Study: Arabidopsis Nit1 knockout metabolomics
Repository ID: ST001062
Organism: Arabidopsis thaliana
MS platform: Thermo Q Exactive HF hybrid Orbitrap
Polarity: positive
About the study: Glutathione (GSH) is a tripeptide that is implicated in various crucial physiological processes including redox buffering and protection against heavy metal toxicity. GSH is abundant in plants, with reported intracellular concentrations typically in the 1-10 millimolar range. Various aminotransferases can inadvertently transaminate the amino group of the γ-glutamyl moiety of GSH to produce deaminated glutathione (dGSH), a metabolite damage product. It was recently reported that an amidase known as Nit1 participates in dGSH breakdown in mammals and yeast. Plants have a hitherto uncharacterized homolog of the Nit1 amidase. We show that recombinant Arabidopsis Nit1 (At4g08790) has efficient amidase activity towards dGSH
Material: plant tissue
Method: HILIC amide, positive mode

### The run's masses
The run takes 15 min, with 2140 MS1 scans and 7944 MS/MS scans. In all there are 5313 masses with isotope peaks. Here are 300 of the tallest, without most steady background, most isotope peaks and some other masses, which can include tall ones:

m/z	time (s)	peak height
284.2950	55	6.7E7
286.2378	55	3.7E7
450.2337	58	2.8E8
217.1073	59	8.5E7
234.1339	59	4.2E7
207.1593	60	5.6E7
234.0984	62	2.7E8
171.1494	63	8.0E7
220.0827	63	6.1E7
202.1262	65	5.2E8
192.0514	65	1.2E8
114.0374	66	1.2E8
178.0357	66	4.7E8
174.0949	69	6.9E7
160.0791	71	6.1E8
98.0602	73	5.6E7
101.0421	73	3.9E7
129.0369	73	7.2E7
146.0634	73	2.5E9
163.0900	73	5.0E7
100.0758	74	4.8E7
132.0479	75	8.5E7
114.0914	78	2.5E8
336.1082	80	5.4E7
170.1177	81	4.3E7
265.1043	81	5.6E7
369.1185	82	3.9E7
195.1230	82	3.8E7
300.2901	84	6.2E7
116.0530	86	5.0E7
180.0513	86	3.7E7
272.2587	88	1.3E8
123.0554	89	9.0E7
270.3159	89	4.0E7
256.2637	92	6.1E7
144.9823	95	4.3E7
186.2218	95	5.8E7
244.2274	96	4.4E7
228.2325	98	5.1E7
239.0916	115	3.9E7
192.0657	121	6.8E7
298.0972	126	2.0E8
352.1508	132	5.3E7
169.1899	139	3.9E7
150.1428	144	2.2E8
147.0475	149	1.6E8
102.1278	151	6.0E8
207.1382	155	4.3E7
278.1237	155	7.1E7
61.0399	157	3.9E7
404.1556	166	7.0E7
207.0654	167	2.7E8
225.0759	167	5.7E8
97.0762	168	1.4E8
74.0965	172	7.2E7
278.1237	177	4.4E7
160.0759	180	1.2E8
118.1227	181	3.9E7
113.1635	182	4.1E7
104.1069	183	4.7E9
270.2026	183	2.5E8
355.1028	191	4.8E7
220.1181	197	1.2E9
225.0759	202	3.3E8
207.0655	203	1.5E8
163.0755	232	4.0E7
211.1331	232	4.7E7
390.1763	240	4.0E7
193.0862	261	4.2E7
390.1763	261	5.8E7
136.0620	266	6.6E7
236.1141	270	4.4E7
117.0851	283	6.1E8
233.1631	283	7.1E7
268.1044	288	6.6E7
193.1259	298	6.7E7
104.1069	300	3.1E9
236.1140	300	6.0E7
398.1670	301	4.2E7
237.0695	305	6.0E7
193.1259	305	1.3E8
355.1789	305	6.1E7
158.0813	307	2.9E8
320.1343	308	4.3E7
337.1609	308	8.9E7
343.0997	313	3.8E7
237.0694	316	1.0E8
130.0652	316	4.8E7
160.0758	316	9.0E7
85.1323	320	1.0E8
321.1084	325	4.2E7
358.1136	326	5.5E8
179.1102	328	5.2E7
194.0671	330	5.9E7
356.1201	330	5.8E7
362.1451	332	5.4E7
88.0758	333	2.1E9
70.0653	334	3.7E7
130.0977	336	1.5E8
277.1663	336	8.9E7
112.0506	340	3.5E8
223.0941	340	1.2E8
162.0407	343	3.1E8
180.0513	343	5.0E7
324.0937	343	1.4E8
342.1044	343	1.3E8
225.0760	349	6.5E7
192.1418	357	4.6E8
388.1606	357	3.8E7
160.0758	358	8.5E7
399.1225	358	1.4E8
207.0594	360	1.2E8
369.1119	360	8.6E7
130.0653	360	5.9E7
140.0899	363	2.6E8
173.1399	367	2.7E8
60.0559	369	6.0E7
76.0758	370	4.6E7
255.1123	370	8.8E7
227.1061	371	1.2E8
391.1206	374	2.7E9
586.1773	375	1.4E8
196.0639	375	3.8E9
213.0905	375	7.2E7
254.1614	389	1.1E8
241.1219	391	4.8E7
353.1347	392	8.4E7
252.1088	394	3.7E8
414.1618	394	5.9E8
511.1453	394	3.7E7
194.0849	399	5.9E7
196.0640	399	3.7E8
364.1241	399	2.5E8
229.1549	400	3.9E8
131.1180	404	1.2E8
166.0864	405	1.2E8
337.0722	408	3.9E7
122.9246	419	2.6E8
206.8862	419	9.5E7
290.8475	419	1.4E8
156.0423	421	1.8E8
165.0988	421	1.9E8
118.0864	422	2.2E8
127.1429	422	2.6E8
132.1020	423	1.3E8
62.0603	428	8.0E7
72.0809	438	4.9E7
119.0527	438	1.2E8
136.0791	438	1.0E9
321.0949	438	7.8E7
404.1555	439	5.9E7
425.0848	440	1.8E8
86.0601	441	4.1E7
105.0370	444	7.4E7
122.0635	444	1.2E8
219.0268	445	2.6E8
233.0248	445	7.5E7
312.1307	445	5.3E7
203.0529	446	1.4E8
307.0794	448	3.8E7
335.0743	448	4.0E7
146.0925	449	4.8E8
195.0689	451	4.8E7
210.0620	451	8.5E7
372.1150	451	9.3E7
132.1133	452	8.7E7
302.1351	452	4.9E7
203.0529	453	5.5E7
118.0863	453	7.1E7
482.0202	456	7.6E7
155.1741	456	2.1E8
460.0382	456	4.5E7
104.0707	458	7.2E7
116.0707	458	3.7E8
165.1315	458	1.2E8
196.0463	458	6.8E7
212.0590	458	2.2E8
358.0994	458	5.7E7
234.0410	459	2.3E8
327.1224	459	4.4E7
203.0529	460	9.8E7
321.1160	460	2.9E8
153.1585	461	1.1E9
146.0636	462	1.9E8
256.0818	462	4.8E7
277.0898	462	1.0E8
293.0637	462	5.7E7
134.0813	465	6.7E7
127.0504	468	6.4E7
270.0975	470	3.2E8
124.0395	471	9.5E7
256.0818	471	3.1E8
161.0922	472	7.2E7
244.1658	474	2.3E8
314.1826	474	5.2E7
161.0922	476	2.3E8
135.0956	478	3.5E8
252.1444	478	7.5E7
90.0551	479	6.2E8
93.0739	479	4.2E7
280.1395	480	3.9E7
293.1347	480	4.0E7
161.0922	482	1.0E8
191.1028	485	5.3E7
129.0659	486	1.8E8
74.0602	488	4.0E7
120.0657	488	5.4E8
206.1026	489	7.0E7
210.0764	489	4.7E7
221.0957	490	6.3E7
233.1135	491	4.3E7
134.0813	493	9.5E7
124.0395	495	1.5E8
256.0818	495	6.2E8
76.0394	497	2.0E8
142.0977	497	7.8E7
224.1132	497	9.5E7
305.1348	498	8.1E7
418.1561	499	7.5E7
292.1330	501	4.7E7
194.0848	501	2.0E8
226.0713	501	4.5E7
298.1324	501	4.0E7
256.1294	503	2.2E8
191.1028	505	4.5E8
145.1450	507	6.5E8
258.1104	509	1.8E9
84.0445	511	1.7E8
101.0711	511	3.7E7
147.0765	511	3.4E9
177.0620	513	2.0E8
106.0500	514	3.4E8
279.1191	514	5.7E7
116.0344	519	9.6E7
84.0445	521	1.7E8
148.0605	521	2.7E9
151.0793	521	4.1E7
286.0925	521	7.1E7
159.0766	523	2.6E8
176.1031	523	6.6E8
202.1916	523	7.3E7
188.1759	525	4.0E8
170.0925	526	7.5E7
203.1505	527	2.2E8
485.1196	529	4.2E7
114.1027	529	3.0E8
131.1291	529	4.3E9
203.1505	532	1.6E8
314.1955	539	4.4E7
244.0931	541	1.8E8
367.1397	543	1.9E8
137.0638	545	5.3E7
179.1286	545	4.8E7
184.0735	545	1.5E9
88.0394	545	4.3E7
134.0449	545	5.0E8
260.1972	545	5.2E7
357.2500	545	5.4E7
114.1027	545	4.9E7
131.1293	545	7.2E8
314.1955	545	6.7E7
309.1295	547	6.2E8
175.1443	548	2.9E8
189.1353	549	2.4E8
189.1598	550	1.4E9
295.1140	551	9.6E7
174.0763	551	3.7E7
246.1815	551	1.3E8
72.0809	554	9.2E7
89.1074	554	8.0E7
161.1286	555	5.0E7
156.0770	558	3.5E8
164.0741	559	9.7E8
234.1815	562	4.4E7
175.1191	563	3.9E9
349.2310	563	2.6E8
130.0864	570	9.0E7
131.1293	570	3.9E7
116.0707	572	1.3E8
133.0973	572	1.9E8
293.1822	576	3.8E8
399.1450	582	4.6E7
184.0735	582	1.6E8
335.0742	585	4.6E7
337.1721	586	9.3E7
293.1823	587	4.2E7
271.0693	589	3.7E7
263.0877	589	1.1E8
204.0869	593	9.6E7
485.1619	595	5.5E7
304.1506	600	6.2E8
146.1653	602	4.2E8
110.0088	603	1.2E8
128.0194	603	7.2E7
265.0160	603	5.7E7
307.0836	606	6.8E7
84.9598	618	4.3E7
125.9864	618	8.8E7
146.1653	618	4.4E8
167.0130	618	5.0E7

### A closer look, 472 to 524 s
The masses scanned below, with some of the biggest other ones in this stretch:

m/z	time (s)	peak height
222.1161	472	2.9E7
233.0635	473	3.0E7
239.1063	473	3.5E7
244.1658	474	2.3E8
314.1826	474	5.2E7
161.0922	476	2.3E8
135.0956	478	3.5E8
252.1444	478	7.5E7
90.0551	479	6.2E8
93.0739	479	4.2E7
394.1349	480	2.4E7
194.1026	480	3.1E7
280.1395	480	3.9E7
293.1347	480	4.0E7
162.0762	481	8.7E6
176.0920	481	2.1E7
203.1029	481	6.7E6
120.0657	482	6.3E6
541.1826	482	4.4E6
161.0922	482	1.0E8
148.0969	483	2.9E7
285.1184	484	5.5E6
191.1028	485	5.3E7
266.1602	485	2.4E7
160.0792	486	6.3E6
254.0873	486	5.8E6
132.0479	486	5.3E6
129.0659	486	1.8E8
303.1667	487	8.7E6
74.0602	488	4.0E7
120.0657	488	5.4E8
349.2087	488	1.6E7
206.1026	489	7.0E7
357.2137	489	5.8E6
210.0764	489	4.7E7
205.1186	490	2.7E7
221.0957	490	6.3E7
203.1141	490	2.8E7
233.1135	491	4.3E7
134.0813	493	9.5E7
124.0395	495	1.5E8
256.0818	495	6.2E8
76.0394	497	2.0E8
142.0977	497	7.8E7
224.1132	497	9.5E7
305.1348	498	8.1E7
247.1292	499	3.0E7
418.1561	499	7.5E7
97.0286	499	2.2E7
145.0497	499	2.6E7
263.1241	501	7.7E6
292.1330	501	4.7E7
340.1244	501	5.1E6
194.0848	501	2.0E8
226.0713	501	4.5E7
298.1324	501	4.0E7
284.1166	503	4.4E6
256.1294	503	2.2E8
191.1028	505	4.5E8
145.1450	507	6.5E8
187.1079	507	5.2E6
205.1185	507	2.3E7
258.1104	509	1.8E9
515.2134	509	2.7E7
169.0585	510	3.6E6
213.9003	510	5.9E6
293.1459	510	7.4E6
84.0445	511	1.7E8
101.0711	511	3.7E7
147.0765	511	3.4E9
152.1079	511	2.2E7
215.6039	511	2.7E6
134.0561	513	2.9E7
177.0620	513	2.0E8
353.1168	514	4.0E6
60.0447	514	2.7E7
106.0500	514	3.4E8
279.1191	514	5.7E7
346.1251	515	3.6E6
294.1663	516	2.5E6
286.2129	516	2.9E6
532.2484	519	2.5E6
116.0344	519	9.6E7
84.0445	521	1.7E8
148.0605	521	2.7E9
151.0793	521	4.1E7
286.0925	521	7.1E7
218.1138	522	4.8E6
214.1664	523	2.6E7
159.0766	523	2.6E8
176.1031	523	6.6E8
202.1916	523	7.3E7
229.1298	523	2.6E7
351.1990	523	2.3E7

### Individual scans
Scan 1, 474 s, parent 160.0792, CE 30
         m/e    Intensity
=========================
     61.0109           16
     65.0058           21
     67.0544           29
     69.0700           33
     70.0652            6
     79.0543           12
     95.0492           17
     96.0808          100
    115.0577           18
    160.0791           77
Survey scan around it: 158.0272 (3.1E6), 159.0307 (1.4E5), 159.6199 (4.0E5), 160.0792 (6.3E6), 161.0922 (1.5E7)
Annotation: Ion C7H14NOS+, likely [M+H]+ of C7H13NOS; structure open.
Peak assignments:
61.0109 C2H5S+ (loss of C5H9NO)
65.0058 CH5OS+ (loss of C6H9N)
67.0544 C5H7+ (loss of C2H7NOS)
69.0700 C5H9+ (loss of C2H5NOS)
70.0652 C4H8N+ (loss of C3H6OS)
79.0543 C6H7+
95.0492 C6H7O+
96.0808 C6H10N+ (loss of CH4OS)
115.0577 C6H11S+ (loss of CH3NO)
160.0791 C7H14NOS+ (precursor)
Structure candidates for C7H13NOS [M+H]+, most likely first:
6-methylsulfinylhexanenitrile, C[S+]([O-])CCCCCC#N, p=0.21
6-(methylthio)hexanenitrile oxide, CSCCCCCC#[N+][O-], p=0.09
other, p=0.70

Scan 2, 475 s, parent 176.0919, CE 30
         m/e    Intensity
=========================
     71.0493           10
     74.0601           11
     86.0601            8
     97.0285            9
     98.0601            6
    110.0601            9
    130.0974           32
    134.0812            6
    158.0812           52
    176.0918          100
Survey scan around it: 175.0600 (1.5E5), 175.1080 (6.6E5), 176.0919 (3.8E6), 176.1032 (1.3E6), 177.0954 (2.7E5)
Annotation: The ion is C7H14NO4+.
Peak assignments:
71.0493 C4H7O+
74.0601 C3H8NO+
86.0601 C4H8NO+ (loss of C3H6O3)
97.0285 C5H5O2+
98.0601 C5H8NO+ (loss of C2H6O3)
110.0601 C6H8NO+
134.0812 C5H12NO3+ (loss of C2H2O)
158.0812 C7H12NO3+ (loss of H2O)
176.0918 C7H14NO4+ (precursor)

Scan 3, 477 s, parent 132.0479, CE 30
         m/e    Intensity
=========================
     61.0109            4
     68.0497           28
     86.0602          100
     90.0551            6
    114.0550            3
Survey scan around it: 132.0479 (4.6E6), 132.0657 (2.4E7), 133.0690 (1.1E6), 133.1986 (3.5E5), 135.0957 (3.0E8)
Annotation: The ion is C5H10NOS+.
Peak assignments:
68.0497 C4H6N+ (loss of CH4OS)
86.0602 C4H8NO+ (loss of CH2S)
Structure candidates for C5H11NO2S [M+H-H2O]+, most likely first:
Methionine, CSCCC(N)C(=O)O, p=0.17
other, p=0.83

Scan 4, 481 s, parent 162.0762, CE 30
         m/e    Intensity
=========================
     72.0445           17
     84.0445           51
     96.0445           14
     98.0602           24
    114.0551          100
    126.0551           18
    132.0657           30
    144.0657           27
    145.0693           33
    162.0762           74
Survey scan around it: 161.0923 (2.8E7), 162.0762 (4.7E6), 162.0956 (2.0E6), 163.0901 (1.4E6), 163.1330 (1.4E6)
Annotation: The ion is C6H12NO4+.
Peak assignments:
72.0445 C3H6NO+ (loss of C3H6O3)
84.0445 C4H6NO+ (loss of C2H6O3)
96.0445 C5H6NO+
98.0602 C5H8NO+ (loss of CH2O2 + H2O)
114.0551 C5H8NO2+ (loss of CH4O2)
126.0551 C6H8NO2+ (loss of 2 H2O)
132.0657 C5H10NO3+ (loss of CH2O)
144.0657 C6H10NO3+ (loss of H2O)
162.0762 C6H12NO4+ (precursor)

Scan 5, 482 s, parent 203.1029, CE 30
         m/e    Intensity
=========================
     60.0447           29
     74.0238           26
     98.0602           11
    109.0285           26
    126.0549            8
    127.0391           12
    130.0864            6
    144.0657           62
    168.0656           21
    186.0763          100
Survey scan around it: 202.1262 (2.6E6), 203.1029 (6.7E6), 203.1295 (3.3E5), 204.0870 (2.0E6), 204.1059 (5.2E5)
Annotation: The ion is C8H15N2O4+. Class: Carboxylic acids and derivatives.
Peak assignments:
60.0447 C2H6NO+
74.0238 C2H4NO2+
98.0602 C5H8NO+
109.0285 C6H5O2+
126.0549 C6H8NO2+ (loss of C2H7NO2)
127.0391 C6H7O3+ (loss of C2H8N2O)
130.0864 C6H12NO2+ (loss of C2H3NO2)
144.0657 C6H10NO3+ (loss of C2H5NO)
168.0656 C8H10NO3+ (loss of H2O + NH3)
186.0763 C8H12NO4+ (loss of NH3)

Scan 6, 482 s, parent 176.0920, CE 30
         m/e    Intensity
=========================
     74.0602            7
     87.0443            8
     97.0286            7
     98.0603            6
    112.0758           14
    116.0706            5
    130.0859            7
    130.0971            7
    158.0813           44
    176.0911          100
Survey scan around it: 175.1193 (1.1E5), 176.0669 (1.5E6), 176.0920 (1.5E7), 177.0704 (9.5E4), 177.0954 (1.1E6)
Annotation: The ion is C7H14NO4+.
Peak assignments:
74.0602 C3H8NO+
87.0443 C4H7O2+ (loss of C3H7NO2)
97.0286 C5H5O2+
98.0603 C5H8NO+ (loss of C2H6O3)
112.0758 C6H10NO+ (loss of CH2O2 + H2O)
116.0706 C5H10NO2+ (loss of C2H4O2)
130.0859 C6H12NO2+ (loss of CH2O2)
158.0813 C7H12NO3+ (loss of H2O)
176.0911 C7H14NO4+ (precursor)

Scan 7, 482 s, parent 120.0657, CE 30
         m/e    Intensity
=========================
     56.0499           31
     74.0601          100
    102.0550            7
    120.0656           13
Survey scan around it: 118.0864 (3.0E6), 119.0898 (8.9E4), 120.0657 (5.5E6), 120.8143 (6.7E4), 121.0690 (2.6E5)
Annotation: Ion C4H10NO3+, likely [M+H]+ of C4H9NO3; structure open. Class: Carboxylic acids and derivatives.
Peak assignments:
56.0499 C3H6N+ (loss of CH2O2 + H2O)
74.0601 C3H8NO+ (loss of CH2O2)
102.0550 C4H8NO2+ (loss of H2O)
120.0656 C4H10NO3+ (precursor)
Structure candidates for C4H9NO3 [M+H]+, most likely first:
threonine, CC(O)C(N)C(=O)O, p=0.14
other, p=0.86

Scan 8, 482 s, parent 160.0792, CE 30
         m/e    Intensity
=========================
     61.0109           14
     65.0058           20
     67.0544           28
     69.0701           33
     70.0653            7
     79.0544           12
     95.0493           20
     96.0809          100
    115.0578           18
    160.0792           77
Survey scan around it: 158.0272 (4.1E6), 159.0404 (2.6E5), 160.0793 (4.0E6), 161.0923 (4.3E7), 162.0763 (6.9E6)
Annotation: Ion C7H14NOS+, likely [M+H]+ of C7H13NOS; structure open.
Peak assignments:
61.0109 C2H5S+ (loss of C5H9NO)
65.0058 CH5OS+ (loss of C6H9N)
67.0544 C5H7+ (loss of C2H7NOS)
69.0701 C5H9+ (loss of C2H5NOS)
70.0653 C4H8N+ (loss of C3H6OS)
79.0544 C6H7+
95.0493 C6H7O+
96.0809 C6H10N+ (loss of CH4OS)
115.0578 C6H11S+ (loss of CH3NO)
160.0792 C7H14NOS+ (precursor)
Structure candidates for C7H13NOS [M+H]+, most likely first:
6-methylsulfinylhexanenitrile, C[S+]([O-])CCCCCC#N, p=0.61
6-(methylthio)hexanenitrile oxide, CSCCCCCC#[N+][O-], p=0.07
other, p=0.32

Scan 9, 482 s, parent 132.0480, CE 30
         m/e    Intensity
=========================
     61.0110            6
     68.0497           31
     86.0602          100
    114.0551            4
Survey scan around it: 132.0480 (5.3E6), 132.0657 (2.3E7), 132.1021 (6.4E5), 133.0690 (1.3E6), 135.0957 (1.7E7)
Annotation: The ion is C5H10NOS+.
Peak assignments:
61.0110 C2H5S+ (loss of C3H5NO)
68.0497 C4H6N+ (loss of CH4OS)
86.0602 C4H8NO+ (loss of CH2S)
Structure candidates for C5H11NO2S [M+H-H2O]+, most likely first:
Methionine, CSCCC(N)C(=O)O, p=0.17
other, p=0.83

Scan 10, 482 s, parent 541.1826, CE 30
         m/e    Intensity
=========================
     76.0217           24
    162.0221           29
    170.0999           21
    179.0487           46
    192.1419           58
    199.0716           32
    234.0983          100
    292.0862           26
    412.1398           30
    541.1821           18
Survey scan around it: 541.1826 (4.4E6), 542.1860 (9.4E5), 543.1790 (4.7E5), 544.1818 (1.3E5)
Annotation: Ion C20H37N4O7S3+, likely [M+H]+ of C20H36N4O7S3; structure open. Class: Carboxylic acids and derivatives.
Peak assignments:
76.0217 C2H6NS+
162.0221 C5H8NO3S+
170.0999 C9H16NS+
192.1419 C9H22NOS+
199.0716 C8H11N2O4+
292.0862 C11H18NO6S+
412.1398 C15H30N3O4S3+
541.1821 C20H37N4O7S3+ (precursor)

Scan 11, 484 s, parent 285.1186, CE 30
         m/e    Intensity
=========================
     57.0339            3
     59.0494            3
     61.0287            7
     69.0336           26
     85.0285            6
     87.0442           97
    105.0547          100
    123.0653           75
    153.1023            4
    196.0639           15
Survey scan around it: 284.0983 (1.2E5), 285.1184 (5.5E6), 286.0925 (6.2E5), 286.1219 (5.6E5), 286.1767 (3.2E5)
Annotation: Ion C10H21O9+, likely [M+H]+ of C10H20O9; structure open.
Peak assignments:
61.0287 C2H5O2+
69.0336 C4H5O+
85.0285 C4H5O2+
87.0442 C4H7O2+
105.0547 C4H9O3+
123.0653 C4H11O4+
Structure candidates for C10H20O9 [M+H]+, most likely first:
1-o-beta-d-mannopyranosyl-d-erythritol, OCC(O)C(O)COC1OC(CO)C(O)C(O)C1O, p=0.18
OCC(O)C(CO)OC1OC(CO)C(O)C(O)C1O, p=0.07
OCC1OC(OCC(O)(CO)CO)C(O)C(O)C1O, p=0.05
other, p=0.70

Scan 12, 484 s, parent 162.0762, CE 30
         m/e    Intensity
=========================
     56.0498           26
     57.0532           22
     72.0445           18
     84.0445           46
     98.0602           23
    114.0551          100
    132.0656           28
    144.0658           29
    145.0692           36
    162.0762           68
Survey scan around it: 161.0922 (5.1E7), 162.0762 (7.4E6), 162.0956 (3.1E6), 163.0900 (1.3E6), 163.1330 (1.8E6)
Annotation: The ion is C6H12NO4+.
Peak assignments:
56.0498 C3H6N+
72.0445 C3H6NO+ (loss of C3H6O3)
84.0445 C4H6NO+ (loss of C2H6O3)
98.0602 C5H8NO+ (loss of CH2O2 + H2O)
114.0551 C5H8NO2+ (loss of CH4O2)
132.0656 C5H10NO3+ (loss of CH2O)
144.0658 C6H10NO3+ (loss of H2O)
162.0762 C6H12NO4+ (precursor)

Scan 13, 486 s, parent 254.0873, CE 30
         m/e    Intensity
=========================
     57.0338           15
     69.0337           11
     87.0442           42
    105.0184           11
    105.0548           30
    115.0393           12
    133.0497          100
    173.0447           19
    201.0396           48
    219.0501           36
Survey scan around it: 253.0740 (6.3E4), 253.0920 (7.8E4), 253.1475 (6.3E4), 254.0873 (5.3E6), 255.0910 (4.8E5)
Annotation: Ion C8H16NO8+, likely [M+NH4]+ of C8H12O8; structure open. Class: Carboxylic acids and derivatives.
Peak assignments:
57.0338 C3H5O+
69.0337 C4H5O+
87.0442 C4H7O2+
105.0184 C3H5O4+
105.0548 C4H9O3+
115.0393 C5H7O3+
133.0497 C5H9O4+
173.0447 C7H9O5+
201.0396 C8H9O6+ (loss of 2 H2O + NH3)
219.0501 C8H11O7+ (loss of H2O + NH3)

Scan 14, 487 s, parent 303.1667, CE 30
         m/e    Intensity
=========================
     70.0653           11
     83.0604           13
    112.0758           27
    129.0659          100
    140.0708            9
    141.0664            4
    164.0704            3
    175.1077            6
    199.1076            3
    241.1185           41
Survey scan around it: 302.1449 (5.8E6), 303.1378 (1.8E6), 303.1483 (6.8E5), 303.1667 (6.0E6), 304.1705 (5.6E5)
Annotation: The ion is C12H23N4O5+. Class: Carboxylic acids and derivatives.
Peak assignments:
70.0653 C4H8N+
83.0604 C4H7N2+
112.0758 C6H10NO+
129.0659 C5H9N2O2+
140.0708 C7H10NO2+
175.1077 C7H15N2O3+
241.1185 C11H17N2O4+ (loss of CH6N2O)

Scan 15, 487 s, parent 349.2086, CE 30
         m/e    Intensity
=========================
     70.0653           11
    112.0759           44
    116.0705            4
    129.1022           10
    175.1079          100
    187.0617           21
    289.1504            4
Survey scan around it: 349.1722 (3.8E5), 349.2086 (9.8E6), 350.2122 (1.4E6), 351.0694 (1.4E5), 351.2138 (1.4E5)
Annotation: The ion is C14H29N4O6+.
Peak assignments:
70.0653 C4H8N+
112.0759 C6H10NO+
129.1022 C6H13N2O+
175.1079 C7H15N2O3+
187.0617 C9H7N4O+

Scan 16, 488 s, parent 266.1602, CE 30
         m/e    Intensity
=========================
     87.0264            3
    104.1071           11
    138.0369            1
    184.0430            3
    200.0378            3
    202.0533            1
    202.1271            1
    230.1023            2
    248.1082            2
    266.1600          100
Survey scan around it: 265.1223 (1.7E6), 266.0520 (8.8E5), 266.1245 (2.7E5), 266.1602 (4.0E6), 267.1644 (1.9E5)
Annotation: Ion formula probably C11H24NO6+.

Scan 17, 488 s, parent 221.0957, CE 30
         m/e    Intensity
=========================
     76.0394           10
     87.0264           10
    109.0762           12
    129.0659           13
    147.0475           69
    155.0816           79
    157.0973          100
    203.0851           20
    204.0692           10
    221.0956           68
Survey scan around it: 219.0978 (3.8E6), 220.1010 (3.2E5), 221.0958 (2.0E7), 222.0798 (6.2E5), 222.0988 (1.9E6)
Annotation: Ion C8H17N2O3S+, likely [M+H]+ of C8H16N2O3S; structure open.
Peak assignments:
76.0394 C2H6NO2+
87.0264 C4H7S+
109.0762 C6H9N2+
129.0659 C5H9N2O2+ (loss of C3H8OS)
147.0475 C6H11O2S+ (loss of C2H6N2O)
155.0816 C7H11N2O2+
157.0973 C7H13N2O2+ (loss of CH4OS)
203.0851 C8H15N2O2S+ (loss of H2O)
204.0692 C8H14NO3S+ (loss of NH3)
221.0956 C8H17N2O3S+ (precursor)

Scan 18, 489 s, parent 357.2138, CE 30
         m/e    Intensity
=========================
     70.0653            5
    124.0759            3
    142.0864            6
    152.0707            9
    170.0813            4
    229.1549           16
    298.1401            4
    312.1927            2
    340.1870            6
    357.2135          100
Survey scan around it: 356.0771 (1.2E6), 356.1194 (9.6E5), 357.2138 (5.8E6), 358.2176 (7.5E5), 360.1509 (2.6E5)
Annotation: Ion formula probably C16H29N4O5+. Class: Carboxylic acids and derivatives.
Peak assignments:
70.0653 C4H8N+
124.0759 C7H10NO+
142.0864 C7H12NO2+
152.0707 C8H10NO2+
170.0813 C8H12NO3+
229.1549 C11H21N2O3+
298.1401 C13H20N3O5+ (loss of C3H9N)
312.1927 C15H26N3O4+ (loss of CH3NO)
340.1870 C16H26N3O5+ (loss of NH3)
357.2135 C16H29N4O5+ (precursor)

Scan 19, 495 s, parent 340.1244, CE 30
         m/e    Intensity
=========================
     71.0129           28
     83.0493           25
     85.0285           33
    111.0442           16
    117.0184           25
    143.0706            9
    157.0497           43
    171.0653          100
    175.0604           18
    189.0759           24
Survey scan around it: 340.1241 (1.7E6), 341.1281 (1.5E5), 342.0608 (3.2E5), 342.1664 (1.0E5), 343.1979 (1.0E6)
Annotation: Ion C12H22NO10+, likely [M+NH4]+ of C12H18O10; structure open.
Peak assignments:
71.0129 C3H3O2+
83.0493 C5H7O+
85.0285 C4H5O2+
111.0442 C6H7O2+
117.0184 C4H5O4+
143.0706 C7H11O3+
157.0497 C7H9O4+
171.0653 C8H11O4+
175.0604 C7H11O5+
189.0759 C8H13O5+
Structure candidates for C12H18O10 [M+NH4]+, most likely first:
Lepidimoic acid, CC1OC(O)C(OC2OC(C(=O)O)=CC(O)C2O)C(O)C1O, p=0.17
CC(O)C(O)C(O)C(C=O)OC1OC(C(=O)O)=CC(O)C1O, p=0.03
other, p=0.80

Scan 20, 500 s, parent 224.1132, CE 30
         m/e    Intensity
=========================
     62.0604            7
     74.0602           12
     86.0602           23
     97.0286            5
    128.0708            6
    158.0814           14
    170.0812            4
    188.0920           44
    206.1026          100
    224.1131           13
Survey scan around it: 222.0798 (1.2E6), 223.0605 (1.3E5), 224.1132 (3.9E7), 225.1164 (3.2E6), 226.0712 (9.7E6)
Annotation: Ion C8H18NO6+, likely [M+H]+ of C8H17NO6; structure open. Class: Organooxygen compounds.
Peak assignments:
62.0604 C2H8NO+
74.0602 C3H8NO+
86.0602 C4H8NO+
97.0286 C5H5O2+
128.0708 C6H10NO2+
158.0814 C7H12NO3+
170.0812 C8H12NO3+ (loss of 3 H2O)
188.0920 C8H14NO4+ (loss of 2 H2O)
206.1026 C8H16NO5+ (loss of H2O)
224.1131 C8H18NO6+ (precursor)
Structure candidates for C8H17NO6 [M+H]+, most likely first:
O=CC(NCCO)C(O)C(O)C(O)CO (in silico), p=0.12
3-(2-hydroxyethylamino)-6-(hydroxymethyl)oxane-2,4,5-triol, OCCNC1C(O)OC(CO)C(O)C1O, p=0.07
OCCNCC1OC(O)(CO)C(O)C1O, p=0.04
other, p=0.77

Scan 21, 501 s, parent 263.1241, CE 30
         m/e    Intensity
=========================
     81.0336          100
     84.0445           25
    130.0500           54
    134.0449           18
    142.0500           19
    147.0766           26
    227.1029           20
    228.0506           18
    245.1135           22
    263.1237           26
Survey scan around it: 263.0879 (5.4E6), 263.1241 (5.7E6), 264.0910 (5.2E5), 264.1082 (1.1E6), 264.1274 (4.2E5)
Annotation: Ion C10H19N2O6+, likely [M+H]+ of C10H18N2O6; structure open. Class: Carboxylic acids and derivatives.
Peak assignments:
81.0336 C5H5O+
84.0445 C4H6NO+
130.0500 C5H8NO3+
134.0449 C4H8NO4+
142.0500 C6H8NO3+
147.0766 C5H11N2O3+
227.1029 C10H15N2O4+ (loss of 2 H2O)
245.1135 C10H17N2O5+ (loss of H2O)
263.1237 C10H19N2O6+ (precursor)

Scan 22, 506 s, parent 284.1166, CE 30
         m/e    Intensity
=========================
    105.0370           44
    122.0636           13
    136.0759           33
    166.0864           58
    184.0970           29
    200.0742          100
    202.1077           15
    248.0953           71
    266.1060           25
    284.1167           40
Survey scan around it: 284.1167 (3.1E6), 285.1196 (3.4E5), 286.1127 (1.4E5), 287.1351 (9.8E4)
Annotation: Ion C10H22NO6S+, likely [M+H]+ of C10H21NO6S; structure open.
Peak assignments:
105.0370 C4H9OS+
122.0636 C4H12NOS+
136.0759 C8H10NO+
166.0864 C9H12NO2+
184.0970 C9H14NO3+
200.0742 C9H14NO2S+
202.1077 C9H16NO4+
248.0953 C10H18NO4S+ (loss of 2 H2O)
266.1060 C10H20NO5S+ (loss of H2O)
284.1167 C10H22NO6S+ (precursor)

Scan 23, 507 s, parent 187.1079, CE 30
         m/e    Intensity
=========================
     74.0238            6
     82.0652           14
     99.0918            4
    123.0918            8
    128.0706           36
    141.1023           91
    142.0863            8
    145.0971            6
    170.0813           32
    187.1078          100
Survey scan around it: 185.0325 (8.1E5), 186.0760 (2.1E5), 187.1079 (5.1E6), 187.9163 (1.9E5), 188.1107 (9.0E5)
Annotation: The ion is C8H15N2O3+. Class: Carboxylic acids and derivatives.
Peak assignments:
74.0238 C2H4NO2+
82.0652 C5H8N+
99.0918 C5H11N2+ (loss of C3H4O3)
123.0918 C7H11N2+ (loss of CH2O2 + H2O)
128.0706 C6H10NO2+ (loss of C2H5NO)
141.1023 C7H13N2O+ (loss of CH2O2)
142.0863 C7H12NO2+ (loss of CH3NO)
145.0971 C6H13N2O2+ (loss of C2H2O)
170.0813 C8H12NO3+ (loss of NH3)
187.1078 C8H15N2O3+ (precursor)

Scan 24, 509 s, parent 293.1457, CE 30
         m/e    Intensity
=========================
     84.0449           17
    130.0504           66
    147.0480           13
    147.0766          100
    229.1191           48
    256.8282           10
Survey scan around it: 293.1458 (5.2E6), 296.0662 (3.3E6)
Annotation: The ion is C10H21N4O6+. Class: Carboxylic acids and derivatives.
Peak assignments:
84.0449 C4H6NO+
130.0504 C5H8NO3+
147.0766 C5H11N2O3+

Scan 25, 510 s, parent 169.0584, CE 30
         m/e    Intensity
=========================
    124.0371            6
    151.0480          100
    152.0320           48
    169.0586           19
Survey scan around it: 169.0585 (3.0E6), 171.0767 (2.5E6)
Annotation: C5H10N2O3, seen as [M+Na]+; assigned to Glutamine, NC(=O)CCC(N)C(=O)O. Class: Carboxylic acids and derivatives.
Peak assignments:
124.0371 C4H7NNaO2+ (loss of CH3NO)
151.0480 C5H8N2NaO2+ (loss of H2O)
152.0320 C5H7NNaO3+ (loss of NH3)
169.0586 C5H10N2NaO3+ (precursor)
Structure candidates for C5H10N2O3 [M+Na]+, most likely first:
Glutamine, NC(=O)CCC(N)C(=O)O, p=0.94
other, p=0.06

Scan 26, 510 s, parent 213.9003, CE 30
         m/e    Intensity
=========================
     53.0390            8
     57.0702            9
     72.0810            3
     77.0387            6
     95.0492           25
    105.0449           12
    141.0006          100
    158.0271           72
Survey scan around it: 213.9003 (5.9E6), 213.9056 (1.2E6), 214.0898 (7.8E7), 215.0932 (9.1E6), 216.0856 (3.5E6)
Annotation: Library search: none. Formula: undetermined. The spectrum may be mixed.

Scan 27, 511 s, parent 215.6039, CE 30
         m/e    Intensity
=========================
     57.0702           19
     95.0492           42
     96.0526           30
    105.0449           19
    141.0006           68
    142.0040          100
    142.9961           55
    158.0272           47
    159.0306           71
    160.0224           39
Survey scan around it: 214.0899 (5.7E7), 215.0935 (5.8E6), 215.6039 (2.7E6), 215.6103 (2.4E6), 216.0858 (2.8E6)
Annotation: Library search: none. Formula: undetermined. The spectrum may be mixed.

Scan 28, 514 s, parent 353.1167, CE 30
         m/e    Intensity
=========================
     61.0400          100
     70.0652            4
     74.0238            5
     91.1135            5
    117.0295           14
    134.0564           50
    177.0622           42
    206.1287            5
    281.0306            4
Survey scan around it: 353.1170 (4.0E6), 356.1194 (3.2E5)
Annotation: The ion is C8H17N8O8+. Class: Carboxylic acids and derivatives.
Peak assignments:
74.0238 C2H4NO2+
117.0295 C3H5N2O3+
134.0564 C3H8N3O3+
177.0622 C4H9N4O4+

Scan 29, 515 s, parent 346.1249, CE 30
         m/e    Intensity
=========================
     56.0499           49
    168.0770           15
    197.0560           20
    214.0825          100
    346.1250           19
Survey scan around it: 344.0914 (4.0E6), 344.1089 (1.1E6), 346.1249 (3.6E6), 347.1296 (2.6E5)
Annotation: Tentatively 3-(3-amino-3-carboxypropyl)uridine, NC(CCn1c(=O)ccn(C2OC(CO)C(O)C2O)c1=O)C(=O)O (C13H19N3O8, [M+H]+).
Peak assignments:
56.0499 C3H6N+
168.0770 C7H10N3O2+
197.0560 C8H9N2O4+
214.0825 C8H12N3O4+
346.1250 C13H20N3O8+ (precursor)
Structure candidates for C13H19N3O8 [M+H]+, most likely first:
3-(3-amino-3-carboxypropyl)uridine, NC(CCn1c(=O)ccn(C2OC(CO)C(O)C2O)c1=O)C(=O)O, p=0.66
other, p=0.34

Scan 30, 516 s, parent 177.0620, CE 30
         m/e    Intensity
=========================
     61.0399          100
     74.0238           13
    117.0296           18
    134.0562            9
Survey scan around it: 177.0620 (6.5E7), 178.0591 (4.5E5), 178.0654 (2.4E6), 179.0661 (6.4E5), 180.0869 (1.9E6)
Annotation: The ion is C4H9N4O4+. Class: Carboxylic acids and derivatives.
Peak assignments:
74.0238 C2H4NO2+
117.0296 C3H5N2O3+ (loss of CH4N2O)
134.0562 C3H8N3O3+ (loss of HNCO)

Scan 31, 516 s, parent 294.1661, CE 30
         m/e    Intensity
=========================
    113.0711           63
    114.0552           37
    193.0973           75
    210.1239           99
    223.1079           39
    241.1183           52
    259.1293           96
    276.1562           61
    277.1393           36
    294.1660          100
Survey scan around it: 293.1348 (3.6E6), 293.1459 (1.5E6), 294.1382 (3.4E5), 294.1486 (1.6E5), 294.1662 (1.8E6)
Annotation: Ion C11H24N3O6+, likely [M+H]+ of C11H23N3O6; structure open.
Peak assignments:
113.0711 C5H9N2O+
114.0552 C5H8NO2+
193.0973 C10H13N2O2+
210.1239 C10H16N3O2+
223.1079 C11H15N2O3+
241.1183 C11H17N2O4+ (loss of 2 H2O + NH3)
259.1293 C11H19N2O5+ (loss of H2O + NH3)
276.1562 C11H22N3O5+ (loss of H2O)
277.1393 C11H21N2O6+ (loss of NH3)
294.1660 C11H24N3O6+ (precursor)
Structure candidates for C11H23N3O6 [M+H]+, most likely first:
NC(=O)NCCCCNCC(=O)C(O)C(O)C(O)CO (in silico), p=0.15
other, p=0.85

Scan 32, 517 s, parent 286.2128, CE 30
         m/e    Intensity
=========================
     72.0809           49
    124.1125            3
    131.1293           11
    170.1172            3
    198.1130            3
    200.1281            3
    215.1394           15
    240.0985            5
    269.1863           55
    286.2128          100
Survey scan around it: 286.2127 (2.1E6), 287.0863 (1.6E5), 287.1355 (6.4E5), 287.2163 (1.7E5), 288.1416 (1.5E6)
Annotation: Ion C14H28N3O3+, likely [M+H]+ of C14H27N3O3; structure open.
Peak assignments:
72.0809 C4H10N+
124.1125 C8H14N+
170.1172 C9H16NO2+
198.1130 C10H16NO3+ (loss of C4H12N2)
200.1281 C10H18NO3+ (loss of C4H10N2)
215.1394 C10H19N2O3+ (loss of C4H9N)
269.1863 C14H25N2O3+ (loss of NH3)
286.2128 C14H28N3O3+ (precursor)

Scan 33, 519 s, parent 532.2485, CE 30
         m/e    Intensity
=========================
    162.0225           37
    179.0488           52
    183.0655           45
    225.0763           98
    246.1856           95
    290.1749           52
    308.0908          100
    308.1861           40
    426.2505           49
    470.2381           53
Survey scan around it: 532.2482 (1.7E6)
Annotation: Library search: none. Tentative formulas, best first: C27H38N3O6S+ 0.20.

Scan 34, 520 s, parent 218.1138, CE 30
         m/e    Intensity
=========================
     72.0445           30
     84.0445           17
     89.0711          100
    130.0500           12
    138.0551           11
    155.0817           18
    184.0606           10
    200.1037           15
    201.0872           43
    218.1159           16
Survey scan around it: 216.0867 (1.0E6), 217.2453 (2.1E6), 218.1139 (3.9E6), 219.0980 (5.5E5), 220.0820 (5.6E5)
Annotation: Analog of gamma-Glutamylglutamine (NC(=O)CCC(NC(=O)CCC(N)C(=O)O)C(=O)O); mass difference -58.0055, -C2H2O2. Ion C8H16N3O4+, neutral C8H15N3O4. The formula is firmer than the structure.
Peak assignments:
72.0445 C3H6NO+
84.0445 C4H6NO+
89.0711 C3H9N2O+
130.0500 C5H8NO3+ (loss of C3H8N2O)
138.0551 C7H8NO2+
155.0817 C7H11N2O2+ (loss of CH5NO2)
201.0872 C8H13N2O4+ (loss of NH3)
218.1159 C8H16N3O4+ (precursor)

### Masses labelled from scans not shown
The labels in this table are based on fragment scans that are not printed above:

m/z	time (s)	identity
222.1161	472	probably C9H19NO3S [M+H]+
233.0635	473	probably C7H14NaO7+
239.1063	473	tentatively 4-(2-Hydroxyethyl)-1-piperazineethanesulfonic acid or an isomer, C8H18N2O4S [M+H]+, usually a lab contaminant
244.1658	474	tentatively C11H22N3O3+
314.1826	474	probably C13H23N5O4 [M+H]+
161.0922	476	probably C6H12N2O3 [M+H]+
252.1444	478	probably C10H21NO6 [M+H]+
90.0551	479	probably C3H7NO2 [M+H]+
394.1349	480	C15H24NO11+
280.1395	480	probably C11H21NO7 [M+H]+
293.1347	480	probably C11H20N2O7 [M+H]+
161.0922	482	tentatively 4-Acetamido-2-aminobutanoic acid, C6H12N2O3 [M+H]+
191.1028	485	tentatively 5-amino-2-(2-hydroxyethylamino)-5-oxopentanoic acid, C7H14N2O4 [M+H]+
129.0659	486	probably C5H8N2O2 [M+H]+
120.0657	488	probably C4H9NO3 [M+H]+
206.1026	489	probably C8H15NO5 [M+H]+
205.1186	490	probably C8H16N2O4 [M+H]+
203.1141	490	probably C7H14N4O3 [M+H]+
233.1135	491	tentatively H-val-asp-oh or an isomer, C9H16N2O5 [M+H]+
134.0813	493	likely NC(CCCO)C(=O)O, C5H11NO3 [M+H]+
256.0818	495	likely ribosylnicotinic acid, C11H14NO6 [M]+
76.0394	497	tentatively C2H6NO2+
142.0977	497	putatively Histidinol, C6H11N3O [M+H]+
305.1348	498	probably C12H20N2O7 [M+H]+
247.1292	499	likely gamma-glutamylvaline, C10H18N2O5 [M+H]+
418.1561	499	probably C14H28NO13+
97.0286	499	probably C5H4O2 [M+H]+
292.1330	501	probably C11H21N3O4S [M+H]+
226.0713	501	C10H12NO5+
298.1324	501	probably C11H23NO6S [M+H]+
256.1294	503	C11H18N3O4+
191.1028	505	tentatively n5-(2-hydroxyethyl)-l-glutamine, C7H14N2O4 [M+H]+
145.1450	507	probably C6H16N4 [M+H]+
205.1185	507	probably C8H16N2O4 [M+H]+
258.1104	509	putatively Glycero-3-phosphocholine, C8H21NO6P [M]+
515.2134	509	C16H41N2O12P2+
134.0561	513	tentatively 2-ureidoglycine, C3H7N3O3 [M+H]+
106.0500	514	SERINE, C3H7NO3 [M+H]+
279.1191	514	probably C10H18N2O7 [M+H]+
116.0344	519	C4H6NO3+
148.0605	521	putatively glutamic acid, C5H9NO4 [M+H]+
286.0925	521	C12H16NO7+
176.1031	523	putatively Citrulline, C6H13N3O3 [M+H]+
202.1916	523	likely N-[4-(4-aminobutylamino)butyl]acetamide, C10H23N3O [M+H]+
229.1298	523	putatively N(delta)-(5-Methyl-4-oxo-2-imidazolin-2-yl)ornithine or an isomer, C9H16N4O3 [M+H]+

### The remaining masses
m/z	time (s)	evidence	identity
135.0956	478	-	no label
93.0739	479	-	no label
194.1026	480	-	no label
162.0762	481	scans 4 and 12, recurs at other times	C6H12NO4+ (perhaps background, or a peak's tail)
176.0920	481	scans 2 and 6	C7H14NO4+
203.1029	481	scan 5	C8H15N2O4+
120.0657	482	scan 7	probably C4H9NO3 [M+H]+
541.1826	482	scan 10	probably C20H36N4O7S3 [M+H]+
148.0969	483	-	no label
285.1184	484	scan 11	probably C10H20O9 [M+H]+
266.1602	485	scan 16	tentatively C11H24NO6+
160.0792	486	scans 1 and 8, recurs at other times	probably C7H13NOS [M+H]+ (perhaps background, or a peak's tail)
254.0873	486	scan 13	probably C8H12O8 [M+NH4]+
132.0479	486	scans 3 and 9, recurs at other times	C5H10NOS+ (perhaps background, or a peak's tail)
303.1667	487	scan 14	C12H23N4O5+
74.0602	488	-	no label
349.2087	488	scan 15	C14H29N4O6+
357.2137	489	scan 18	tentatively C16H29N4O5+
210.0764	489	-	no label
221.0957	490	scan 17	probably C8H16N2O3S [M+H]+
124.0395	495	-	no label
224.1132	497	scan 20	probably C8H17NO6 [M+H]+
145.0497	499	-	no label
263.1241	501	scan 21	probably C10H18N2O6 [M+H]+
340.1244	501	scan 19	probably C12H18O10 [M+NH4]+
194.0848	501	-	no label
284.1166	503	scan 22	probably C10H21NO6S [M+H]+
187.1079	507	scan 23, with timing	probably [M+H-H2O]+ of the molecule that gives 205.1185 (C8H16N2O4)
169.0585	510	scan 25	Glutamine, C5H10N2O3 [M+Na]+
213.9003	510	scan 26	no label
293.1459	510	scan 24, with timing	probably [2M+H]+ of the molecule that gives 169.0585 (Glutamine)
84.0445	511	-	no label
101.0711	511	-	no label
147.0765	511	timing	probably [M+H]+ of the molecule that gives 169.0585 (Glutamine)
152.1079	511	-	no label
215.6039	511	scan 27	no label
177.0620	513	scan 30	C4H9N4O4+
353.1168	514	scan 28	C8H17N8O8+
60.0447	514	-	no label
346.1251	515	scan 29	tentatively 3-(3-amino-3-carboxypropyl)uridine, C13H19N3O8 [M+H]+
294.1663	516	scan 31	probably C11H23N3O6 [M+H]+
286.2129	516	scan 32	probably C14H27N3O3 [M+H]+
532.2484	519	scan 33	no label
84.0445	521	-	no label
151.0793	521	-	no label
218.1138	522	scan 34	C8H16N3O4+
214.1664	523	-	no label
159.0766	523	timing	probably [M+H-NH3]+ of the molecule that gives 176.1031 (putatively Citrulline)
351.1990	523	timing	probably [2M+H]+ of the molecule that gives 176.1031 (putatively Citrulline)

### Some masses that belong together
- At 507 s, 2 masses probably come from one molecule, C8H16N2O4: 205.1185 [M+H]+ and 187.1079 [M+H-H2O]+.
- At 510 s, 3 masses probably come from one molecule, Glutamine (C5H10N2O3): 169.0585 [M+Na]+, 147.0765 [M+H]+ and 293.1459 [2M+H]+.
- At 523 s, 3 masses probably come from one molecule, putatively Citrulline (C6H13N3O3): 176.1031 [M+H]+, 351.1990 [2M+H]+ and 159.0766 [M+H-NH3]+.